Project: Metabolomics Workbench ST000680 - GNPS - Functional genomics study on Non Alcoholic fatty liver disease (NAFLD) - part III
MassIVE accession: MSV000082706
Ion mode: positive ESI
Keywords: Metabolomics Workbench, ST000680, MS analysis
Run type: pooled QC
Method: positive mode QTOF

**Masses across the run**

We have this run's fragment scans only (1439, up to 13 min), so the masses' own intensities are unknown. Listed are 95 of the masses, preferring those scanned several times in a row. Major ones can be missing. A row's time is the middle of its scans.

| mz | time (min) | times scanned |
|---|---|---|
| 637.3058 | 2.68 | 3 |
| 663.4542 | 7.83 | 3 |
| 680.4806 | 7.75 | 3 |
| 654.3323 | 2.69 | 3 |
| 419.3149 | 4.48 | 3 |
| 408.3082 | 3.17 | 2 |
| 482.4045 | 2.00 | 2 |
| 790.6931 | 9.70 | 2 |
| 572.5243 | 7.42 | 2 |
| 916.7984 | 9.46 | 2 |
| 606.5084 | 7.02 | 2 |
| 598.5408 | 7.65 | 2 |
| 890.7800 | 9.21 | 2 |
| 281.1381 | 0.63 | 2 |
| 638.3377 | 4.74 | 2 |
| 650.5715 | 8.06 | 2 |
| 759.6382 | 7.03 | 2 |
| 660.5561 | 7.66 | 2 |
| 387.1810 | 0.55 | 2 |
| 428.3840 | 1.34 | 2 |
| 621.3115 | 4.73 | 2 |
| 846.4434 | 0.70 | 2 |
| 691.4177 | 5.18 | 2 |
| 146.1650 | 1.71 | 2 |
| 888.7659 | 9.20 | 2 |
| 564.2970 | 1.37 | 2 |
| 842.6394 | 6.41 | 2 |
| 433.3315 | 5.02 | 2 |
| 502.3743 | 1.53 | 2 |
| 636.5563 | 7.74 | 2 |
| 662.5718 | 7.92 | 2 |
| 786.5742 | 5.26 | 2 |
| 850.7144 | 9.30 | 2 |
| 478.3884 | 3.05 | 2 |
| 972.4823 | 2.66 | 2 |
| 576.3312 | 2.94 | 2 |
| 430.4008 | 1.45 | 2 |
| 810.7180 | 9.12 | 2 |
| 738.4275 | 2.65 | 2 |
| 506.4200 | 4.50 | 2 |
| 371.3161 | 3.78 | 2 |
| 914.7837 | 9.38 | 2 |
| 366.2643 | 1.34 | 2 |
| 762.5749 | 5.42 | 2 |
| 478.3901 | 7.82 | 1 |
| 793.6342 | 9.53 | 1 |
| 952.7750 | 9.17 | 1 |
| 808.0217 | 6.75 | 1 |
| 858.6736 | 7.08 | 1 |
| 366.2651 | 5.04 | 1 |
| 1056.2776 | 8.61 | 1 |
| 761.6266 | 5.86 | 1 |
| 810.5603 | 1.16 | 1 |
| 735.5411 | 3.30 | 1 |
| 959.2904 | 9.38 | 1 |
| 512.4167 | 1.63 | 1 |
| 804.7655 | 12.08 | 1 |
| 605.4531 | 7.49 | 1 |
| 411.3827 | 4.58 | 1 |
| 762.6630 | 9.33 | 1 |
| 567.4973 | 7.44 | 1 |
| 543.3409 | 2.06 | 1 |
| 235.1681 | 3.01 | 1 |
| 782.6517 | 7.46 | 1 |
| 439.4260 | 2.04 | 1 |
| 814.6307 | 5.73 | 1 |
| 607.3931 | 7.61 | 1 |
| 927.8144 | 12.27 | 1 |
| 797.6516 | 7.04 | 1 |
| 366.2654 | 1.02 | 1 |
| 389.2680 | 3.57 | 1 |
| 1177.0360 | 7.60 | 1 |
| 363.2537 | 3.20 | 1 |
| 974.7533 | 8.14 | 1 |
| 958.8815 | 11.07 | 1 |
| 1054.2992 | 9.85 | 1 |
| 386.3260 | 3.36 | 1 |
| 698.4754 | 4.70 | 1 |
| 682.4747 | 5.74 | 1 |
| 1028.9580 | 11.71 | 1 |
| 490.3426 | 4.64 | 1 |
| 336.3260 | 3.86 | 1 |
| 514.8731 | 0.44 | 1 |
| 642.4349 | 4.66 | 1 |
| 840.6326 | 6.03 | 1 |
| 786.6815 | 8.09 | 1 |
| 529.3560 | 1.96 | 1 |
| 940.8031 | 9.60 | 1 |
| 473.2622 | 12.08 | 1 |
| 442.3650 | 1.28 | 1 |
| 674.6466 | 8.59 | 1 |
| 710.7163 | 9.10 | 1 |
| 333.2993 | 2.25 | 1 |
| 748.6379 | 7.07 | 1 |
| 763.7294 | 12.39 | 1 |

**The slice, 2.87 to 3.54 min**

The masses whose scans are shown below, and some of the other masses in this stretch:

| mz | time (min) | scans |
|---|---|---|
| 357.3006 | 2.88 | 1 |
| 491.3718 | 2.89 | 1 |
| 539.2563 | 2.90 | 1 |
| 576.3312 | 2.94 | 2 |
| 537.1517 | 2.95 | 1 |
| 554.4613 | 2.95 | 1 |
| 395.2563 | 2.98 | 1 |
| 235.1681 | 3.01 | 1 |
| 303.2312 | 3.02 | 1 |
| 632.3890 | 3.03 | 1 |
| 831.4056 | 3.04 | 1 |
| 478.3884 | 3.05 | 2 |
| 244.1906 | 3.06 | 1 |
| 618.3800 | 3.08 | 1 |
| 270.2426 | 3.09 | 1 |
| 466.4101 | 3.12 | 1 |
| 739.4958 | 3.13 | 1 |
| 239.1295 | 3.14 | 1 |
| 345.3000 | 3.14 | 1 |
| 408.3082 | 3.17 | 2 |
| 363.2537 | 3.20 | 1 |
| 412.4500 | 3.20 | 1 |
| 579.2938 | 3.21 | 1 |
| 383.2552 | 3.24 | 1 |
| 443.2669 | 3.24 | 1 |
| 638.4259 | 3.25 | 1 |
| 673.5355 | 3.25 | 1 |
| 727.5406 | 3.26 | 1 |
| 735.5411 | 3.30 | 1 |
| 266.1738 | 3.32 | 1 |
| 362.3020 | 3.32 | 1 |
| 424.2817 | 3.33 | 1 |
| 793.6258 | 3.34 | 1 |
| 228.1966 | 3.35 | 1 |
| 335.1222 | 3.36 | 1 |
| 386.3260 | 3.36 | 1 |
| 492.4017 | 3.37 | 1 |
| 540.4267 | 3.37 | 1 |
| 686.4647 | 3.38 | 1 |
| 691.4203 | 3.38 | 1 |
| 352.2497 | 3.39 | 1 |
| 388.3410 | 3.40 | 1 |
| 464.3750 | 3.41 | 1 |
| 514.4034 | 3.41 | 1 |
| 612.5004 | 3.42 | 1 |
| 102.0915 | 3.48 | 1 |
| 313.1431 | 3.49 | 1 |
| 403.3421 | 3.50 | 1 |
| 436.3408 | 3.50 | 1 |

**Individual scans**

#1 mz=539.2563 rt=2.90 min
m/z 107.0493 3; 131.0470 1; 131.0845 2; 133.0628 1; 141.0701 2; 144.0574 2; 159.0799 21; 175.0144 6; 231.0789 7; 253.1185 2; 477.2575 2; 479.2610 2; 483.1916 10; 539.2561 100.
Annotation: Mass differences fit C4H8 to 483.1916. By mass alone: 141.0701 C11H9+.

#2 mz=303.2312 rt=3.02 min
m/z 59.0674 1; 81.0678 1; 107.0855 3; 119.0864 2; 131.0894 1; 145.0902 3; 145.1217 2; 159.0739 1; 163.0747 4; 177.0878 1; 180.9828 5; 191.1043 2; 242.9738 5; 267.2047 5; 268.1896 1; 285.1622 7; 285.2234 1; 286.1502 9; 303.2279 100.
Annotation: By mass alone: 119.0864 C9H11+, 107.0855 C8H11+.

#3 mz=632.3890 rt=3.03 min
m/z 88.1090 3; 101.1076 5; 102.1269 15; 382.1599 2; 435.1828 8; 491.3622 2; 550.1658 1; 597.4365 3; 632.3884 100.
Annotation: By mass alone: 102.1269 C6H16N+, 101.1076 C5H13N2+.

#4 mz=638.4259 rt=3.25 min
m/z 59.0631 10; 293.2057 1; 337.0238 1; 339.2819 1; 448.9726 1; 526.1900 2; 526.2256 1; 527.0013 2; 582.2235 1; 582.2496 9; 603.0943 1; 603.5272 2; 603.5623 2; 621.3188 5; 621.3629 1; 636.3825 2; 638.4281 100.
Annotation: Best ion formula, uncertain: C35H60NO9+. The call may need more than this one scan.

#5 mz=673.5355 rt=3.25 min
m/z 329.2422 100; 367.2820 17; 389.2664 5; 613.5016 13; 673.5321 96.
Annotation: Ranked ion formulas (unconfirmed): C37H73N2O8+, score 0.18.

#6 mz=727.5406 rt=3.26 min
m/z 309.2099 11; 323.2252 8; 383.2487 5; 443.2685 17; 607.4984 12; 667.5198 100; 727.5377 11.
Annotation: Ranked ion formulas (unconfirmed): C40H76N2O7P+, score 0.14. Mass differences fit C2H4O2 to 667.5198.

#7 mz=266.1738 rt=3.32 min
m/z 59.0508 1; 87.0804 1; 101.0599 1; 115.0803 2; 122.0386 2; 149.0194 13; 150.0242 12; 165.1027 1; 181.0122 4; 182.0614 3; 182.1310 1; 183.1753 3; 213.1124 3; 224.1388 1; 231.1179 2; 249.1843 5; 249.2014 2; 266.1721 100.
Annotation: The ion is C13H25NNaO3+. This ion alone may not settle the call.

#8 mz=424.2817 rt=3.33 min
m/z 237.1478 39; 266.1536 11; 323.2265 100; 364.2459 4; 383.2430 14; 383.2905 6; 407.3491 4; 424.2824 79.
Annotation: Best ion formula, uncertain: C22H43KNO4+. This ion alone may not settle the call.

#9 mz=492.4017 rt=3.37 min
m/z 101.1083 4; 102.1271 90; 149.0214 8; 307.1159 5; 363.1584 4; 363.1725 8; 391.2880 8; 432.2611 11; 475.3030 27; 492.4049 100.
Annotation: Best ion formula, uncertain: C30H54NO4+. A better scan would help confirm this.

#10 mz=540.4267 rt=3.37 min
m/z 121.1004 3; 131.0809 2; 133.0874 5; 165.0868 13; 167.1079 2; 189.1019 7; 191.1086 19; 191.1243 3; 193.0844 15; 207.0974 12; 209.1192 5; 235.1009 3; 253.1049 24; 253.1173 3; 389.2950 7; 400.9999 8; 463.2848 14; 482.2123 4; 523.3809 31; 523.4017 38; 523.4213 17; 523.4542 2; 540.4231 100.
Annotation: Mass differences fit NH3 to 523.4017. By mass alone: 131.0809 C5H11N2O2+.

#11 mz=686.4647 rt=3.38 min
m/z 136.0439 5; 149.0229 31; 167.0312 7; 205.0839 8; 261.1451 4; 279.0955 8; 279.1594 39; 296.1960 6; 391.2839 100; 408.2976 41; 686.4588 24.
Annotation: Best ion formula, uncertain: C40H64NO8+. This ion alone may not settle the call.
Assigned peaks: 149.0229 C8H5O3+ | 279.1594 C16H23O4+ | 391.2839 C24H39O4+ | 408.2976 C20H42NO7+ | 686.4588 C40H64NO8+ precursor

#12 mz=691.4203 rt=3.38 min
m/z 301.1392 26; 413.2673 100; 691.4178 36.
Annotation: The ion is C40H60NaO8+. A better scan would help confirm this.
Assigned peaks: 301.1392 C16H22NaO4+ | 691.4178 C40H60NaO8+ precursor

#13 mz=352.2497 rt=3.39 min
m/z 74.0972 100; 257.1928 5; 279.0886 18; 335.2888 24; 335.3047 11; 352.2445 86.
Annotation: Ranked ion formulas (unconfirmed): C20H34NO4+, score 0.46; C17H38NO4S+, score 0.13. By mass alone: 74.0972 C4H12N+.

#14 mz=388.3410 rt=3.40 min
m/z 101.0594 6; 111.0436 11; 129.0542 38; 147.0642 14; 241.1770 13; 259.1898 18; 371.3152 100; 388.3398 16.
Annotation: [M+NH4]+ of C22H42O4, probably Di(2-ethylhexyl) adipate, CCCCC(CC)COC(=O)CCCCC(=O)OCC(CC)CCCC. Class: Fatty Acyls.
Assigned peaks: 101.0594 C5H9O2+ | 111.0436 C6H7O2+ | 129.0542 C6H9O3+ | 147.0642 C6H11O4+ | 259.1898 C14H27O4+ from *OC(=O)CCCCC(=O)OCC(CC)CCCC | 371.3152 C22H43O4+ (loss of NH3) | 388.3398 C22H46NO4+ precursor
Structure candidates for C22H42O4 [M+NH4]+, most likely first: Di(2-ethylhexyl) adipate, CCCCC(CC)COC(=O)CCCCC(=O)OCC(CC)CCCC (0.85) | Dioctyl adipate, CCCCCCCCOC(=O)CCCCC(=O)OCCCCCCCC (0.07) | not listed (0.08)

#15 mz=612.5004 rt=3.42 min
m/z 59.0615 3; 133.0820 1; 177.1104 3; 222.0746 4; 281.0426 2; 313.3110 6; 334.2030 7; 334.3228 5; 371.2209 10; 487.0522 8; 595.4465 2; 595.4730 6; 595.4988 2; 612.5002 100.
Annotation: Mass differences fit NH3 to 595.4730. By mass alone: 59.0615 C2H7N2+.

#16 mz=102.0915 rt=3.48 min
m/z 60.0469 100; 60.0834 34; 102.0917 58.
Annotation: Best ion formula, uncertain: C5H12NO+.

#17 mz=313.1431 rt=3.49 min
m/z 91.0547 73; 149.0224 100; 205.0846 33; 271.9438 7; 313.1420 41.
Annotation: Likely Benzyl butyl phthalate, CCCCOC(=O)c1ccccc1C(=O)OCc1ccccc1 or a close isomer (C19H20O4, [M+H]+). Class: Benzene and substituted derivatives.
Assigned peaks: 91.0547 C7H7+ | 149.0224 C8H5O3+ (loss of C11H16O) | 205.0846 C12H13O3+ (loss of C7H8O) | 313.1420 C19H21O4+ precursor
Structure candidates for C19H20O4 [M+H]+, most likely first: Benzyl butyl phthalate, CCCCOC(=O)c1ccccc1C(=O)OCc1ccccc1 (0.48) | not listed (0.52)

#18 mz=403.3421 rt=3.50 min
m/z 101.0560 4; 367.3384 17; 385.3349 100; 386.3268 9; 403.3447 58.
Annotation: The ion is C23H47O5+. A better scan would help confirm this.

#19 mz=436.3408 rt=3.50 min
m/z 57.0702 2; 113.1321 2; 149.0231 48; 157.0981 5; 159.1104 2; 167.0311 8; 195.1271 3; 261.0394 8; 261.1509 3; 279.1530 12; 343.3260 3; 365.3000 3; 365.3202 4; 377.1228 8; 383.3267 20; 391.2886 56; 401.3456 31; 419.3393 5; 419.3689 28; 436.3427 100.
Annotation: The ion is C26H46NO4+. A better scan would help confirm this.

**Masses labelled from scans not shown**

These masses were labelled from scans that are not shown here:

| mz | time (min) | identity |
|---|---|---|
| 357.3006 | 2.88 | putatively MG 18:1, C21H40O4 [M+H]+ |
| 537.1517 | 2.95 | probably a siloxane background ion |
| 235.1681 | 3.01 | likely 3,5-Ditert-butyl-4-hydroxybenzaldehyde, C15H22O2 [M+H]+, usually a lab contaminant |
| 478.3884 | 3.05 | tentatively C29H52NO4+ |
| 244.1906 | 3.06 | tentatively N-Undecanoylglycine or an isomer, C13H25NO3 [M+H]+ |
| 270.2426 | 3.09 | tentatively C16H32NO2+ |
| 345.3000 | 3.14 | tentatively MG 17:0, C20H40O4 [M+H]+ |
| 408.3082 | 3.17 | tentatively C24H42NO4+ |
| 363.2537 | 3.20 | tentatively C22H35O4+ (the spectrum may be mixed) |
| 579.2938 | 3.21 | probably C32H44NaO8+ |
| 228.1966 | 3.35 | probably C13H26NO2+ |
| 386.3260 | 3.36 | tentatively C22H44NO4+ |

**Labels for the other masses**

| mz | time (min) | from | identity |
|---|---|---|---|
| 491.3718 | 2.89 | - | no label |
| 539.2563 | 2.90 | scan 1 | no label |
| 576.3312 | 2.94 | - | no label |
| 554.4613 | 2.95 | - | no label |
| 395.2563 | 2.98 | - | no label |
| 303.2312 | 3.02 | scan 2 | no label |
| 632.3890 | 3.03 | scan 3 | no label |
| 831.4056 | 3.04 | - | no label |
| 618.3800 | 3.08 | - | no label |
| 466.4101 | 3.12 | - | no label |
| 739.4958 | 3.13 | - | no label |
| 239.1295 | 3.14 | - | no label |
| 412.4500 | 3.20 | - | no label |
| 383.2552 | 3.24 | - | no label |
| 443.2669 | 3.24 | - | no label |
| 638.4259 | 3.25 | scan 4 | tentatively C35H60NO9+ |
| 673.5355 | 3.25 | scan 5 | no label |
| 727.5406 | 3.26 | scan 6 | no label |
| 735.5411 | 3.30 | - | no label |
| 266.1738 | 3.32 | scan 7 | probably C13H25NNaO3+ |
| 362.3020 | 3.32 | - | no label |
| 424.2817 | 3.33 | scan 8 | tentatively C22H43KNO4+ |
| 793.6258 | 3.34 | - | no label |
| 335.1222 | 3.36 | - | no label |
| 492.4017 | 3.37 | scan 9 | tentatively C30H54NO4+ |
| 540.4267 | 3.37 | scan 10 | no label |
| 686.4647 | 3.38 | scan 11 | tentatively C40H64NO8+ |
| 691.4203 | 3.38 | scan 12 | probably C40H60NaO8+ |
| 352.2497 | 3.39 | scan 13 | no label |
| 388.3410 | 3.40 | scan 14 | likely Di(2-ethylhexyl) adipate, C22H42O4 [M+NH4]+, usually a lab contaminant |
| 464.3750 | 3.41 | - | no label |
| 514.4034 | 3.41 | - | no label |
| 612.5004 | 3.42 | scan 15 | no label |
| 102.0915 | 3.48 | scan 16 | tentatively C5H12NO+ |
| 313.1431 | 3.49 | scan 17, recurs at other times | likely Benzyl butyl phthalate or an isomer, C19H20O4 [M+H]+, usually a lab contaminant (perhaps background, or a peak's tail) |
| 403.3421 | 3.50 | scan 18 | probably C23H47O5+ |
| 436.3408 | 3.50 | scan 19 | probably C26H46NO4+ |